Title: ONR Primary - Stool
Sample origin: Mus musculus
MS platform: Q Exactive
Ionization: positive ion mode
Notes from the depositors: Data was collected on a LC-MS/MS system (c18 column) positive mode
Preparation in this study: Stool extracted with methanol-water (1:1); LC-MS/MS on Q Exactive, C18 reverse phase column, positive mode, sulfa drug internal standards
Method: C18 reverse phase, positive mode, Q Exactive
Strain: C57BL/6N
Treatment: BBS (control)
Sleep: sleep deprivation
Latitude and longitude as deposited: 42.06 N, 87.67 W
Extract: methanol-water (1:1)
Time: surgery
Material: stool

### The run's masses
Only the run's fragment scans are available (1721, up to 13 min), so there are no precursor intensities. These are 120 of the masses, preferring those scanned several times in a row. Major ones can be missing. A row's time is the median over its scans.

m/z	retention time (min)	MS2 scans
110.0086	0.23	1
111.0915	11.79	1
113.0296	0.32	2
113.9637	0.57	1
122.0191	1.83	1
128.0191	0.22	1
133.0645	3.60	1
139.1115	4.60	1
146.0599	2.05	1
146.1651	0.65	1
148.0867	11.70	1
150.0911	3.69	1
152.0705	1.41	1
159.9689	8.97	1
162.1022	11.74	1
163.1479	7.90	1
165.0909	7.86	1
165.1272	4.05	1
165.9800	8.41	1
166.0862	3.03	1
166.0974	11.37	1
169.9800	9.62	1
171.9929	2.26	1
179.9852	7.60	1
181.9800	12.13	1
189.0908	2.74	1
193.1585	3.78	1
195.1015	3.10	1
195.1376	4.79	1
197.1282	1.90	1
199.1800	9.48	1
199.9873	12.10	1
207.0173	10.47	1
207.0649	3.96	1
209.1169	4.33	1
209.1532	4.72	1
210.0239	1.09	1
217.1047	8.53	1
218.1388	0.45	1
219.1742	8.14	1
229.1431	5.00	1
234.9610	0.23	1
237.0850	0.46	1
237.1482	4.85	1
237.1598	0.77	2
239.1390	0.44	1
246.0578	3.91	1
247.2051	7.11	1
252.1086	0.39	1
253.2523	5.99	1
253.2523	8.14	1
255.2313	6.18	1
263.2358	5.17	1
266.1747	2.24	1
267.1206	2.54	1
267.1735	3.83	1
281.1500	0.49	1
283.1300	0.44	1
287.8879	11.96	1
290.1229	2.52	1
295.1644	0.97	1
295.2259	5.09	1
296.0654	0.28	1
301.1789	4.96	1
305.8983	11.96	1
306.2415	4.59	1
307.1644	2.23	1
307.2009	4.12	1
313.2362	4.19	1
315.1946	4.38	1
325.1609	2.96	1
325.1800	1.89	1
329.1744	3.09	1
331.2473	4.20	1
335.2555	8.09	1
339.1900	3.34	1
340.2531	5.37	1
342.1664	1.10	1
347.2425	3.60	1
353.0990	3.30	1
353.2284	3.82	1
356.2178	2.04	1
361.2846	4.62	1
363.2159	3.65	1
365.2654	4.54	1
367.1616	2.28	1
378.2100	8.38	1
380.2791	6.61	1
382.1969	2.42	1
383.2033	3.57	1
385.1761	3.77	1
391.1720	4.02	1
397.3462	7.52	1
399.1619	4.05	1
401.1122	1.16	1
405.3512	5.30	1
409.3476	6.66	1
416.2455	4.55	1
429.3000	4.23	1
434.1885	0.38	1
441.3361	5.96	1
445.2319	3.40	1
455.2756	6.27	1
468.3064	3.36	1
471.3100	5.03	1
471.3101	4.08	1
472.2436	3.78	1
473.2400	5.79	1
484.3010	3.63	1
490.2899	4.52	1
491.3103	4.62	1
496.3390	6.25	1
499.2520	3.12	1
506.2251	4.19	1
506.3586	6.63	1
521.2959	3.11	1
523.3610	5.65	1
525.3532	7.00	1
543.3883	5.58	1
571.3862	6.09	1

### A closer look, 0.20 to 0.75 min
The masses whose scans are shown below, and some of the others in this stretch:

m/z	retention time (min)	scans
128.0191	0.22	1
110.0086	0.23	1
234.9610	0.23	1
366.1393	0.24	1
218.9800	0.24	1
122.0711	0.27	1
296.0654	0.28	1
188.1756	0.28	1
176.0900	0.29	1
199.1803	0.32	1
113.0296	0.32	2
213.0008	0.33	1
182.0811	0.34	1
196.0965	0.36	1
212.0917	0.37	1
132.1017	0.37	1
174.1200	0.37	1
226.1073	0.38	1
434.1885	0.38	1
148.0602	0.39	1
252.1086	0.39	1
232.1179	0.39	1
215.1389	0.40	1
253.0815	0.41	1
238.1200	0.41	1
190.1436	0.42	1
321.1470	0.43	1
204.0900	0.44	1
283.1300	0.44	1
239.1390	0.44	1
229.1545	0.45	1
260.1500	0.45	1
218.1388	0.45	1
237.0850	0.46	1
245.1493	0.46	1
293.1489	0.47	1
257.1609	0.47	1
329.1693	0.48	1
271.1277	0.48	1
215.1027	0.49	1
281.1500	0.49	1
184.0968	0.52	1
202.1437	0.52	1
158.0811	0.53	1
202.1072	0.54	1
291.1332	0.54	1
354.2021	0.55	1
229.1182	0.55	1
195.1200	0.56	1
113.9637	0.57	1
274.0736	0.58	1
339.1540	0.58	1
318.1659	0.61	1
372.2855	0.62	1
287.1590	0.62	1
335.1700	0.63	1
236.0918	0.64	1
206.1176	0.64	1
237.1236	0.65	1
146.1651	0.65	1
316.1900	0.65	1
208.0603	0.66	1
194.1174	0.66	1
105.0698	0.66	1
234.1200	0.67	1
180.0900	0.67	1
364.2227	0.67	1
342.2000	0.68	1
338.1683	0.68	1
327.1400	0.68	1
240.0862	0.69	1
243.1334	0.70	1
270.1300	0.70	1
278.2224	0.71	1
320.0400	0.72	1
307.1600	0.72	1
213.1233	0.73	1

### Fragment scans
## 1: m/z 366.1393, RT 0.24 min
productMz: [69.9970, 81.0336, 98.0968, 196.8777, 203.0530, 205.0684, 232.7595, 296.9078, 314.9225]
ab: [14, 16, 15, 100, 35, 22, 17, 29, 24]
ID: Ion formula C14H24NO10+; adduct and structure open. A better scan would help confirm this.

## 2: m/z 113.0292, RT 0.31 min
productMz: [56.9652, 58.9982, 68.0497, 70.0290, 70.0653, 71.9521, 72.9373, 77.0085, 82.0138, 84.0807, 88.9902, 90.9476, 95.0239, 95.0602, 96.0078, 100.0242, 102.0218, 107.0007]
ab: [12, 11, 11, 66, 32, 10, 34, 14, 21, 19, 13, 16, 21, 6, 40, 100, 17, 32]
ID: Losses from the precursor: 2 H2O to 77.0085, 3 H2O to 58.9982. Small ions: 68.0497 C4H6N+. Formula: undetermined. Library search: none.

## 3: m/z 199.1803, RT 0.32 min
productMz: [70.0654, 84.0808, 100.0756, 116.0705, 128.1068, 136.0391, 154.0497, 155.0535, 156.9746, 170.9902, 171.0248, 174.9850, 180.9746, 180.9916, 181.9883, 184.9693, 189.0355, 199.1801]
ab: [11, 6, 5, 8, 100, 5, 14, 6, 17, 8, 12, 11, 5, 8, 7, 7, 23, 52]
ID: Ion formula probably C11H23N2O+.
Peak assignments:
70.0654 C4H8N+
84.0808 C5H10N+
100.0756 C5H10NO+
128.1068 C7H14NO+
199.1801 C11H23N2O+ precursor

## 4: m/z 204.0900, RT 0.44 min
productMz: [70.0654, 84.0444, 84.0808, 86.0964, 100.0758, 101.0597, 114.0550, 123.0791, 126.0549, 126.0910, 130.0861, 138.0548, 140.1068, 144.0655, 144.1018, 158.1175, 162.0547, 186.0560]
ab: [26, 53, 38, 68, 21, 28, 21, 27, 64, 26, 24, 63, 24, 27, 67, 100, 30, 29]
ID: Small ions: 140.1068 C8H14NO+, 138.0548 C7H8NO2+, 100.0758 C5H10NO+, 86.0964 C5H12N+, 84.0808 C5H10N+, 84.0444 C4H6NO+, 70.0654 C4H8N+. Possible markers: 86.0964 (leucine or isoleucine immonium), 84.0808 (lysine or pipecolate immonium), 84.0444 (glutamate or glutamine fragment). Formula: undetermined. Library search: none.

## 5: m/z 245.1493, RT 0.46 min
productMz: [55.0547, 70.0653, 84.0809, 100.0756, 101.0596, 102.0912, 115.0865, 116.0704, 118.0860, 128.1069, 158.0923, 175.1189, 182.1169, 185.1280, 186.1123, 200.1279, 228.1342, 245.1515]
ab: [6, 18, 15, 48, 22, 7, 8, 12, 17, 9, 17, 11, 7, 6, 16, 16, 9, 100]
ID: Losses from the precursor: CH3NO to 200.1279, C2H4O2 to 185.1280. Small ions: 128.1069 C7H14NO+, 118.0860 C5H12NO2+, 116.0704 C5H10NO2+, 115.0865 C5H11N2O+, 102.0912 C5H12NO+, 101.0596 C5H9O2+, 100.0756 C5H10NO+, 84.0809 C5H10N+, 70.0653 C4H8N+, 55.0547 C4H7+. Possible markers: 84.0809 (lysine or pipecolate immonium), 70.0653 (proline immonium). Formula candidates: C11H21N2O4+ 0.38. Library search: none.

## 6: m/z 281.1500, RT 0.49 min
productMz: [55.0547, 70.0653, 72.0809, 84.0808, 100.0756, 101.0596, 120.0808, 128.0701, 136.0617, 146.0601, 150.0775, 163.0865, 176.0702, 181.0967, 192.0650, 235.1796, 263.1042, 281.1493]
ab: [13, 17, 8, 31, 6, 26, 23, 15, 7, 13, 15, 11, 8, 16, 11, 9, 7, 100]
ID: Ion formula probably C14H21N2O4+. A better scan would help confirm this.
Peak assignments:
55.0547 C4H7+
70.0653 C4H8N+
72.0809 C4H10N+
84.0808 C5H10N+
100.0756 C5H10NO+
101.0596 C5H9O2+
120.0808 C8H10N+
128.0701 C6H10NO2+
146.0601 C9H8NO+
163.0865 C9H11N2O+
176.0702 C10H10NO2+
181.0967 C9H13N2O2+
192.0650 C10H10NO3+
281.1493 C14H21N2O4+ precursor

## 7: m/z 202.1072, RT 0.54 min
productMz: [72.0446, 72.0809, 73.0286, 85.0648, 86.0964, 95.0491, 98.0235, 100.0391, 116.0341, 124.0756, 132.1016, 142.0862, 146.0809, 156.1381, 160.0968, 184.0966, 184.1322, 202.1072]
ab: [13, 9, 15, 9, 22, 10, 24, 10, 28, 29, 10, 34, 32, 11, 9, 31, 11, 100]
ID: Ion formula C9H16NO4+; adduct and structure open. Class: Organooxygen compounds.
Peak assignments:
72.0446 C3H6NO+
72.0809 C4H10N+
73.0286 C3H5O2+
85.0648 C5H9O+
86.0964 C5H12N+
95.0491 C6H7O+
98.0235 C4H4NO2+
100.0391 C4H6NO2+
116.0341 C4H6NO3+
124.0756 C7H10NO+
132.1016 C6H14NO2+
142.0862 C7H12NO2+
146.0809 C6H12NO3+
160.0968 C7H14NO3+
184.0966 C9H14NO3+
202.1072 C9H16NO4+ precursor

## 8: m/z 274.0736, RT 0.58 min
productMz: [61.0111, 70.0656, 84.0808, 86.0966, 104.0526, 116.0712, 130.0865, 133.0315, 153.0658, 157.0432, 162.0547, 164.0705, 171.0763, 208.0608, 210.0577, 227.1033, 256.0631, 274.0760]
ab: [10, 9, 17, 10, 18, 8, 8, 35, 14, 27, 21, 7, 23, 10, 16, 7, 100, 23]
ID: Likely formula C11H15NO5S ([M+H]+, ion C11H16NO5S+). Class: Carboxylic acids and derivatives.
Peak assignments:
61.0111 C2H5S+
70.0656 C4H8N+
84.0808 C5H10N+
86.0966 C5H12N+
104.0526 C4H10NS+
116.0712 C5H10NO2+
130.0865 C6H12NO2+
133.0315 C5H9O2S+
162.0547 C9H8NO2+
164.0705 C9H10NO2+
208.0608 C10H10NO4+
210.0577 C10H12NO2S+
256.0631 C11H14NO4S+
274.0760 C11H16NO5S+ precursor
Candidates for C11H15NO5S [M+H]+, with the chance of each:
CSCCC(NC(=O)c1ccc(CO)o1)C(=O)O (in silico) (16%)
other (84%)

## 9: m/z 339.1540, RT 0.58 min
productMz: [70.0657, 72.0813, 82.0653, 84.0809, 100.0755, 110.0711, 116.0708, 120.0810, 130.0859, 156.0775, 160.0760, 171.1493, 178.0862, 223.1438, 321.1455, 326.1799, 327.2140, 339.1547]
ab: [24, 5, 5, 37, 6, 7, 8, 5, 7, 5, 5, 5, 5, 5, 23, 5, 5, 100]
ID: Likely formula C16H22N2O6 ([M+H]+, ion C16H23N2O6+).
Peak assignments:
70.0657 C4H8N+
72.0813 C4H10N+
82.0653 C5H8N+
84.0809 C5H10N+
100.0755 C5H10NO+
116.0708 C5H10NO2+
120.0810 C8H10N+
130.0859 C6H12NO2+
160.0760 C10H10NO+
171.1493 C9H19N2O+
178.0862 C10H12NO2+
223.1438 C12H19N2O2+
321.1455 C16H21N2O5+
339.1547 C16H23N2O6+ precursor

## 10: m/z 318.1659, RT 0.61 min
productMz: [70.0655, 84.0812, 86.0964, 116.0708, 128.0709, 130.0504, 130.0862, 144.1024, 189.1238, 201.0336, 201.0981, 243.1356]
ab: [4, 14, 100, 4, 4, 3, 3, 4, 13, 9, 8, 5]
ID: Likely formula C13H23N3O6 ([M+H]+, ion C13H24N3O6+).
Peak assignments:
84.0812 C5H10N+
86.0964 C5H12N+
116.0708 C5H10NO2+
128.0709 C6H10NO2+
189.1238 C8H17N2O3+
Candidates for C13H23N3O6 [M+H]+, with the chance of each:
gamma-Glu-Leu-Gly, CC(C)CC(NC(=O)CCC(N)C(=O)O)C(=O)NCC(=O)O (16%)
other (84%)

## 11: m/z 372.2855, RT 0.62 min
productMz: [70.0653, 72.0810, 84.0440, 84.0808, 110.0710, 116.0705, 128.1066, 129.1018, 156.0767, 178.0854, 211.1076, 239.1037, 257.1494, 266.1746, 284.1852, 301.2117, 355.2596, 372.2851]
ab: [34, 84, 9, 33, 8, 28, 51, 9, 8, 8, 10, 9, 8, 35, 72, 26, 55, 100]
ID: Ion formula probably C19H38N3O4+.
Peak assignments:
70.0653 C4H8N+
72.0810 C4H10N+
84.0440 C4H6NO+
84.0808 C5H10N+
110.0710 C5H8N3+
116.0705 C5H10NO2+
128.1066 C7H14NO+
129.1018 C6H13N2O+
156.0767 C6H10N3O2+
178.0854 C10H12NO2+
257.1494 C12H21N2O4+
284.1852 C15H26NO4+
301.2117 C15H29N2O4+
355.2596 C19H35N2O4+
372.2851 C19H38N3O4+ precursor

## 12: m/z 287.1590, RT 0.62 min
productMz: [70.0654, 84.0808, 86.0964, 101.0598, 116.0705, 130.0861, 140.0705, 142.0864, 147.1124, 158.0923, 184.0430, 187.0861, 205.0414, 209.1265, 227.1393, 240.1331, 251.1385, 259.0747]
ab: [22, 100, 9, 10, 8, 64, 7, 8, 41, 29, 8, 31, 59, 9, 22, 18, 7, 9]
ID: Losses from the precursor: C2H4O2 to 227.1393, C8H13NO5 to 84.0808. Small ions: 147.1124 C6H15N2O2+, 142.0864 C7H12NO2+, 140.0705 C7H10NO2+, 130.0861 C6H12NO2+, 116.0705 C5H10NO2+, 101.0598 C5H9O2+, 86.0964 C5H12N+, 84.0808 C5H10N+, 70.0654 C4H8N+. Possible markers: 84.0808 (lysine or pipecolate immonium), 70.0654 (proline immonium). Formula: undetermined. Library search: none.

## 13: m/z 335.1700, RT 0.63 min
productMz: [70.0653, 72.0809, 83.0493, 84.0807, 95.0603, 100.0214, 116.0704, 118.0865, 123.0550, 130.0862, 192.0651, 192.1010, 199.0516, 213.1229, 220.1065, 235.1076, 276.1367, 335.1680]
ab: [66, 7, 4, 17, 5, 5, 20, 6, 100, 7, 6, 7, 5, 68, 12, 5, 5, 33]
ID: Likely formula C16H22N4O4 ([M+H]+, ion C16H23N4O4+). Class: Carboxylic acids and derivatives.
Peak assignments:
70.0653 C4H8N+
72.0809 C4H10N+
83.0493 C5H7O+
84.0807 C5H10N+
95.0603 C5H7N2+
116.0704 C5H10NO2+
118.0865 C5H12NO2+
123.0550 C6H7N2O+
130.0862 C6H12NO2+
192.0651 C10H10NO3+
192.1010 C11H14NO2+
213.1229 C10H17N2O3+
235.1076 C12H15N2O3+
335.1680 C16H23N4O4+ precursor
Candidates for C16H22N4O4 [M+H]+, with the chance of each:
O=C(O)C1CCCN1C(=O)C1CCCN1C(=O)CCc1cnc[nH]1 (in silico) (22%)
other (78%)

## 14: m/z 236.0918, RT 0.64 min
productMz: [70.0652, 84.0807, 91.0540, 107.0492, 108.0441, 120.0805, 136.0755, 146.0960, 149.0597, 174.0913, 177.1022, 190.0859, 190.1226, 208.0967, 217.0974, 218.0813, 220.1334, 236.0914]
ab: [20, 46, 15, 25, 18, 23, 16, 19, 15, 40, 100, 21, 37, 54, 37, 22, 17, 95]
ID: Ion formula probably C12H14NO4+.
Peak assignments:
70.0652 C4H8N+
84.0807 C5H10N+
91.0540 C7H7+
107.0492 C7H7O+
108.0441 C6H6NO+
120.0805 C8H10N+
136.0755 C8H10NO+
146.0960 C10H12N+
149.0597 C9H9O2+
174.0913 C11H12NO+
190.0859 C11H12NO2+
208.0967 C11H14NO3+
218.0813 C12H12NO3+
236.0914 C12H14NO4+ precursor
Candidates for C12H13NO4 [M+H]+, with the chance of each:
O=C(O)C1C2C=CC3(CN(C4CC4)C(=O)C13)O2 (12%)
other (88%)

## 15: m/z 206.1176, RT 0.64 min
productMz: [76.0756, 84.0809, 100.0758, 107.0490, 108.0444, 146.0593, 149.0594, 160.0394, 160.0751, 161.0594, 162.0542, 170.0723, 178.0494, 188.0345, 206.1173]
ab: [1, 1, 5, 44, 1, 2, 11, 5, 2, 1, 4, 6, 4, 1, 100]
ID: Likely formula C12H15NO2 ([M+H]+, ion C12H16NO2+).
Peak assignments:
100.0758 C5H10NO+
107.0490 C7H7O+
149.0594 C9H9O2+
162.0542 C9H8NO2+
170.0723 C12H10O+•
206.1173 C12H16NO2+ precursor
Candidates, with the chance of each:
N-cyclopropyl-3-(4-hydroxyphenyl)propanamide, O=C(CCc1ccc(O)cc1)NC1CC1 as [M+H]+ (43%)
O=C(CCc1ccc(O)cc1)NCCCO as [M+H-H2O]+ (in silico) (3%)
other (54%)

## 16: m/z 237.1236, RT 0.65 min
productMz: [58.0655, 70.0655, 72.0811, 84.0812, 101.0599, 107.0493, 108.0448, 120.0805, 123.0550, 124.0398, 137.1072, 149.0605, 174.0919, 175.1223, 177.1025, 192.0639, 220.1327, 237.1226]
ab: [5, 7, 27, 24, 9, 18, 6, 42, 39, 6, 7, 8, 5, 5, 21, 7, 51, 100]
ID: Ion formula C12H17N2O3+; adduct and structure open. A better scan would help confirm this.
Peak assignments:
58.0655 C3H8N+
70.0655 C4H8N+
72.0811 C4H10N+
84.0812 C5H10N+
101.0599 C5H9O2+
107.0493 C7H7O+
108.0448 C6H6NO+
120.0805 C8H10N+
123.0550 C6H7N2O+
124.0398 C6H6NO2+
137.1072 C8H13N2+
149.0605 C9H9O2+
174.0919 C11H12NO+
175.1223 C11H15N2+
177.1025 C10H13N2O+
237.1226 C12H17N2O3+ precursor

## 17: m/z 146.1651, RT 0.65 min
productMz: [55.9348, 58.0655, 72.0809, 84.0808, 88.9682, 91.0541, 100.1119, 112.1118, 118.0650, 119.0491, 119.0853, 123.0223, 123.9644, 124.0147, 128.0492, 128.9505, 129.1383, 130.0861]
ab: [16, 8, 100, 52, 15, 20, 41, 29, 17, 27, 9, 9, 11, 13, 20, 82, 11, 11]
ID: Likely spermidine, NCCCCNCCCN (C7H19N3, [M+H]+).

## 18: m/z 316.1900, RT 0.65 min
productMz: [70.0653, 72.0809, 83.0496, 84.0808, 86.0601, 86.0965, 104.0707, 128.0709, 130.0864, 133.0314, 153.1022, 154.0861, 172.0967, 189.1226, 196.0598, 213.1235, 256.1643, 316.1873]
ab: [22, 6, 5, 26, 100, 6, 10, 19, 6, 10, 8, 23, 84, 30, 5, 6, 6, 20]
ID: Ion formula probably C19H26NO3+. The call may need more than this one scan.
Peak assignments:
70.0653 C4H8N+
72.0809 C4H10N+
83.0496 C5H7O+
84.0808 C5H10N+
86.0601 C4H8NO+
86.0965 C5H12N+
104.0707 C4H10NO2+
128.0709 C6H10NO2+
130.0864 C6H12NO2+
154.0861 C8H12NO2+
172.0967 C8H14NO3+
316.1873 C19H26NO3+ precursor
Candidates for C19H25NO3 [M+H]+, with the chance of each:
O=C(C=CC=CCCCCc1ccc(O)c(O)c1)N1CCCC1 (in silico) (12%)
other (88%)

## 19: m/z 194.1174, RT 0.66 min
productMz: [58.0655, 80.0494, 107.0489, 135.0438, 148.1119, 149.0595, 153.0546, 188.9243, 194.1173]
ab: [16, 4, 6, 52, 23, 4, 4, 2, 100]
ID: [M]+ of C11H16NO2; a weak lead is (4-carboxyphenyl)methyl-trimethylazanium, C[N+](C)(C)Cc1ccc(C(=O)O)cc1 or something close to it.
Peak assignments:
58.0655 C3H8N+
80.0494 C5H6N+
107.0489 C7H7O+
135.0438 C8H7O2+
148.1119 C10H14N+
149.0595 C9H9O2+
194.1173 C11H16NO2+ precursor
Candidates for C11H16NO2 [M]+, with the chance of each:
(4-carboxyphenyl)methyl-trimethylazanium, C[N+](C)(C)Cc1ccc(C(=O)O)cc1 (47%)
(3-carboxyphenyl)methyl-trimethylazanium, C[N+](C)(C)Cc1cccc(C(=O)O)c1 (6%)
other (47%)

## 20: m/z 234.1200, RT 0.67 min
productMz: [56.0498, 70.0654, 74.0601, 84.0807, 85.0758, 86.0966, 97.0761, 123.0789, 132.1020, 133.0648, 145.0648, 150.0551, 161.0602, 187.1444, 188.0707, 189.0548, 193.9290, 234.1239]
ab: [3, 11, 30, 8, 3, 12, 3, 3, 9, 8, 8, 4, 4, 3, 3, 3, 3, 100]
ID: Small ions: 132.1020 C6H14NO2+, 97.0761 C5H9N2+, 86.0966 C5H12N+, 85.0758 C4H9N2+, 84.0807 C5H10N+, 74.0601 C3H8NO+, 70.0654 C4H8N+, 56.0498 C3H6N+. Possible markers: 86.0966 (leucine or isoleucine immonium), 84.0807 (lysine or pipecolate immonium), 70.0654 (proline immonium). Formula: undetermined. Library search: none.

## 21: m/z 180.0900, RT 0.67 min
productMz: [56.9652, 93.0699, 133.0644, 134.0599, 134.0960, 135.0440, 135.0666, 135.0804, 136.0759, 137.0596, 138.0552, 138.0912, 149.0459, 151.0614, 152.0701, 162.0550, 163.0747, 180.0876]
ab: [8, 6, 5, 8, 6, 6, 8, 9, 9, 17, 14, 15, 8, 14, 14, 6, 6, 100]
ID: Small ions: 138.0912 C8H12NO+, 138.0552 C7H8NO2+, 136.0759 C8H10NO+, 135.0804 C9H11O+, 134.0960 C9H12N+. Possible markers: 136.0759 (tyrosine immonium). Formula: undetermined. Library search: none.

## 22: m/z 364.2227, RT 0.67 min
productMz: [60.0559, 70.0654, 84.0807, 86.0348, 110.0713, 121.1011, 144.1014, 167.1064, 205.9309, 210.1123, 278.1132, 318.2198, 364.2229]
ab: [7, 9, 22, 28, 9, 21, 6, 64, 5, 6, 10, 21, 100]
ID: Ion formula probably C19H30N3O4+. A better scan would help confirm this.
Peak assignments:
70.0654 C4H8N+
84.0807 C5H10N+
110.0713 C5H8N3+
121.1011 C9H13+
144.1014 C7H14NO2+
167.1064 C10H15O2+
210.1123 C11H16NO3+
278.1132 C13H16N3O4+
364.2229 C19H30N3O4+ precursor

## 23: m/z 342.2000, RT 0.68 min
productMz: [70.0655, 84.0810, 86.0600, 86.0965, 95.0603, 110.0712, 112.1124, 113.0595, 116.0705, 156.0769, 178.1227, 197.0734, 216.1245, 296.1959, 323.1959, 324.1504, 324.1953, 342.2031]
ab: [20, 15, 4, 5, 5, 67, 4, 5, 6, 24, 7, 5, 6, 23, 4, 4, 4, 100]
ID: Losses from the precursor: CH2O2 to 296.1959. Small ions: 116.0705 C5H10NO2+, 113.0595 C6H9O2+, 112.1124 C7H14N+, 110.0712 C5H8N3+, 95.0603 C5H7N2+, 86.0965 C5H12N+, 86.0600 C4H8NO+, 84.0810 C5H10N+, 70.0655 C4H8N+. Possible markers: 110.0712 (histidine immonium), 84.0810 (lysine or pipecolate immonium), 70.0655 (proline immonium). Formula: undetermined. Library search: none.

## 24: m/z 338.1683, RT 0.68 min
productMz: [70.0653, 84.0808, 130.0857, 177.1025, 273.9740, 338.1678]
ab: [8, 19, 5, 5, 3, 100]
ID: Likely formula C14H25N3O5 ([M+Na]+, ion C14H25N3NaO5+). Another ion of the same compound would help confirm this.
Peak assignments:
70.0653 C4H8N+
84.0808 C5H10N+
130.0857 C6H12NO2+
177.1025 C10H13N2O+
338.1678 C14H25N3NaO5+ precursor

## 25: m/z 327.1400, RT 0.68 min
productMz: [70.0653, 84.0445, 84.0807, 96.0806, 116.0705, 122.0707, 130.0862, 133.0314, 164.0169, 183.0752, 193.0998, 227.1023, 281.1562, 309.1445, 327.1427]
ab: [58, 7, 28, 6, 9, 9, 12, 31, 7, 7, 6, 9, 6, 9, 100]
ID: Small ions: 130.0862 C6H12NO2+, 122.0707 C6H8N3+, 116.0705 C5H10NO2+, 96.0806 C6H10N+, 84.0807 C5H10N+, 84.0445 C4H6NO+, 70.0653 C4H8N+. Possible markers: 84.0807 (lysine or pipecolate immonium), 70.0653 (proline immonium). Formula: undetermined. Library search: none.

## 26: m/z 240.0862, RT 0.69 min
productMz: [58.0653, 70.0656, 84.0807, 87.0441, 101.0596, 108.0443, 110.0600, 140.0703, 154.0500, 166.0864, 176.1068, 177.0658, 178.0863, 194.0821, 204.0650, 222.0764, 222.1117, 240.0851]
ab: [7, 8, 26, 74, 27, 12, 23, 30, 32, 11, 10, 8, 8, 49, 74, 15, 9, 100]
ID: Ion formula C11H14NO5+; adduct and structure open.
Peak assignments:
58.0653 C3H8N+
70.0656 C4H8N+
84.0807 C5H10N+
87.0441 C4H7O2+
101.0596 C5H9O2+
108.0443 C6H6NO+
110.0600 C6H8NO+
140.0703 C7H10NO2+
154.0500 C7H8NO3+
166.0864 C9H12NO2+
178.0863 C10H12NO2+
204.0650 C11H10NO3+
222.0764 C11H12NO4+
240.0851 C11H14NO5+ precursor

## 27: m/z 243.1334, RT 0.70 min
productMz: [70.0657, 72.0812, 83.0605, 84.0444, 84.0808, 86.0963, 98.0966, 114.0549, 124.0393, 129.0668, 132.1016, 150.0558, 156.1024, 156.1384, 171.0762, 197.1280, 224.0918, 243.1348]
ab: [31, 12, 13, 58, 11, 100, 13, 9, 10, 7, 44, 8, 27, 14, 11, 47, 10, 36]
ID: Ion formula C11H19N2O4+; adduct and structure open. Class: Carboxylic acids and derivatives.
Peak assignments:
70.0657 C4H8N+
72.0812 C4H10N+
83.0605 C4H7N2+
84.0444 C4H6NO+
84.0808 C5H10N+
86.0963 C5H12N+
98.0966 C6H12N+
114.0549 C5H8NO2+
124.0393 C6H6NO2+
132.1016 C6H14NO2+
150.0558 C8H8NO2+
156.1024 C8H14NO2+
156.1384 C9H18NO+
171.0762 C7H11N2O3+
197.1280 C10H17N2O2+
243.1348 C11H19N2O4+ precursor

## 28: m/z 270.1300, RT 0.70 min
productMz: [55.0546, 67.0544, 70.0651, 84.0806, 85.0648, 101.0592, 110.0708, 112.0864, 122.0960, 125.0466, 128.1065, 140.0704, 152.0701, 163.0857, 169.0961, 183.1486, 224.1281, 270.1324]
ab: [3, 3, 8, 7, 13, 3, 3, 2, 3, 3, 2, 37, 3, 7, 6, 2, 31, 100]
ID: Small ions: 112.0864 C5H10N3+, 85.0648 C5H9O+, 84.0806 C5H10N+, 70.0651 C4H8N+, 67.0544 C5H7+, 55.0546 C4H7+. Possible markers: 84.0806 (lysine or pipecolate immonium), 70.0651 (proline immonium). Formula: undetermined. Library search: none.

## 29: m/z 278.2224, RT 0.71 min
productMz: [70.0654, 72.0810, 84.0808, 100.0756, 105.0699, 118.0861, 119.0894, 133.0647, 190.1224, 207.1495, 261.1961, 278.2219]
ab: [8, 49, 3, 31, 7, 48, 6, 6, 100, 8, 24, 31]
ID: Likely formula C16H27N3O ([M+H]+, ion C16H28N3O+).
Peak assignments:
70.0654 C4H8N+
72.0810 C4H10N+
100.0756 C5H10NO+
105.0699 C8H9+
133.0647 C9H9O+
190.1224 C12H16NO+
207.1495 C12H19N2O+
261.1961 C16H25N2O+
278.2219 C16H28N3O+ precursor
Candidates for C16H27N3O [M+H]+, with the chance of each:
NCCCCNCCCNC(=O)CCc1ccccc1 (in silico) (14%)
CCc1ccc(C(=O)NCCCNCCCCN)cc1 (in silico) (5%)
NCCCNCCCCNC(=O)CCc1ccccc1 (in silico) (3%)
other (78%)

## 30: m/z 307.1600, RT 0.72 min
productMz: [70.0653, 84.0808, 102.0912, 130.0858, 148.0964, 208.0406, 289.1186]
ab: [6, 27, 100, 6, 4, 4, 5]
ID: Small ions: 102.0912 C5H12NO+, 84.0808 C5H10N+, 70.0653 C4H8N+. Possible markers: 84.0808 (lysine or pipecolate immonium). Formula candidates: C11H23N4O6+ 0.47. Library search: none.

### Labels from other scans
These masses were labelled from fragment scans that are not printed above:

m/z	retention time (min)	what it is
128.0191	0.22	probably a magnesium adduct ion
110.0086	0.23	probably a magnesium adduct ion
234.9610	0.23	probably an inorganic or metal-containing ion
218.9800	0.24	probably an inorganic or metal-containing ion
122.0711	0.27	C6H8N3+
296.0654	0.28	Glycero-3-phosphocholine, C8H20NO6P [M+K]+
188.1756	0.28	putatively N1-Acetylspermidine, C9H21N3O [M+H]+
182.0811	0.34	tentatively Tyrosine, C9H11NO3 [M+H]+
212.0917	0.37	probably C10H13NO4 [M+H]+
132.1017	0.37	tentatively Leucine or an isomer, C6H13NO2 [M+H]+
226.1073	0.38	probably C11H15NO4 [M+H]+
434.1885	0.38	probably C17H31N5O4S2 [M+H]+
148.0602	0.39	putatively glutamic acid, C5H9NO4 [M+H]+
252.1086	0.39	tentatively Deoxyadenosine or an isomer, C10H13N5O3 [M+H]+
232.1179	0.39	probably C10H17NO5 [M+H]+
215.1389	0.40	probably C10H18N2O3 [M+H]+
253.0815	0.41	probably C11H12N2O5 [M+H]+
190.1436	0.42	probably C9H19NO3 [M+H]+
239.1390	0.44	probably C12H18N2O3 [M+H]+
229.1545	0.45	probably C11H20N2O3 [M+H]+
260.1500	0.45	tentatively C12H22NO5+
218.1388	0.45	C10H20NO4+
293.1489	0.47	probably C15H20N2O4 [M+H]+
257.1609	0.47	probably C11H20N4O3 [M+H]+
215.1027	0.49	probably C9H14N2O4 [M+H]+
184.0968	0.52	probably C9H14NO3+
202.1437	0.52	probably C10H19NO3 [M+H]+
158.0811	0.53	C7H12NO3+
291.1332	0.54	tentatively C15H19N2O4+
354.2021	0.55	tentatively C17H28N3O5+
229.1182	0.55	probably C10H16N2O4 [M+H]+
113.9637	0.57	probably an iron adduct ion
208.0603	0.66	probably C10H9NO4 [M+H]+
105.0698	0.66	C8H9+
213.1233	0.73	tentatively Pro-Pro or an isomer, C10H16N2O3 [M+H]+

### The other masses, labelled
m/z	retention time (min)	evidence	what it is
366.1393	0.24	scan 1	probably C14H24NO10+
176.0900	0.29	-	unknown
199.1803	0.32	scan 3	tentatively C11H23N2O+
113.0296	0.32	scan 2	unknown
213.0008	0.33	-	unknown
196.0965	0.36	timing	probably [M+H-2H2O]+ of the molecule that gives 232.1179 (C10H17NO5)
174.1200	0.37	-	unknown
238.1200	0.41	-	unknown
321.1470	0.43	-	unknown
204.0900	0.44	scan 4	unknown
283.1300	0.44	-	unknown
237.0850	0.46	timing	probably [M+Na]+ of the molecule that gives 215.1027 (C9H14N2O4)
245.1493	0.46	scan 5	unknown
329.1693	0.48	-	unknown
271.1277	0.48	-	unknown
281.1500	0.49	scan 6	tentatively C14H21N2O4+
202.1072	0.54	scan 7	C9H16NO4+
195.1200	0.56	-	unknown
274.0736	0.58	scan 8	probably C11H15NO5S [M+H]+
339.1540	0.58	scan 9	probably C16H22N2O6 [M+H]+
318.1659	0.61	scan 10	probably C13H23N3O6 [M+H]+
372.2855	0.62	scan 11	tentatively C19H38N3O4+
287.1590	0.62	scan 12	unknown
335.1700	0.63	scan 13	probably C16H22N4O4 [M+H]+
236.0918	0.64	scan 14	tentatively C12H14NO4+
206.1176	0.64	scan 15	probably C12H15NO2 [M+H]+
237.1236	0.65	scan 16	probably C12H17N2O3+
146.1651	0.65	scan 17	likely spermidine, C7H19N3 [M+H]+
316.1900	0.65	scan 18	tentatively C19H26NO3+
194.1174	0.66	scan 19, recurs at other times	tentatively (4-carboxyphenyl)methyl-trimethylazanium or an isomer, C11H16NO2 [M]+, usually a lab contaminant (perhaps background, or a peak's tail)
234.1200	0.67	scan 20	unknown
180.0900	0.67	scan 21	unknown
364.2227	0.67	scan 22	tentatively C19H30N3O4+
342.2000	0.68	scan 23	unknown
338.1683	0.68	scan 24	probably C14H25N3O5 [M+Na]+
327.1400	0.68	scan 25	unknown
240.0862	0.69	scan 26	C11H14NO5+
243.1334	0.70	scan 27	C11H19N2O4+
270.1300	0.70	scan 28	unknown
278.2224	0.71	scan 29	probably C16H27N3O [M+H]+
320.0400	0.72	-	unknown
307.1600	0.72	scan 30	unknown

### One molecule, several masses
- At 0.39 min, 2 masses probably come from one molecule, C10H17NO5: 232.1179 [M+H]+ and 196.0965 [M+H-2H2O]+.
- At 0.49 min, 2 masses probably come from one molecule, C9H14N2O4: 215.1027 [M+H]+ and 237.0850 [M+Na]+.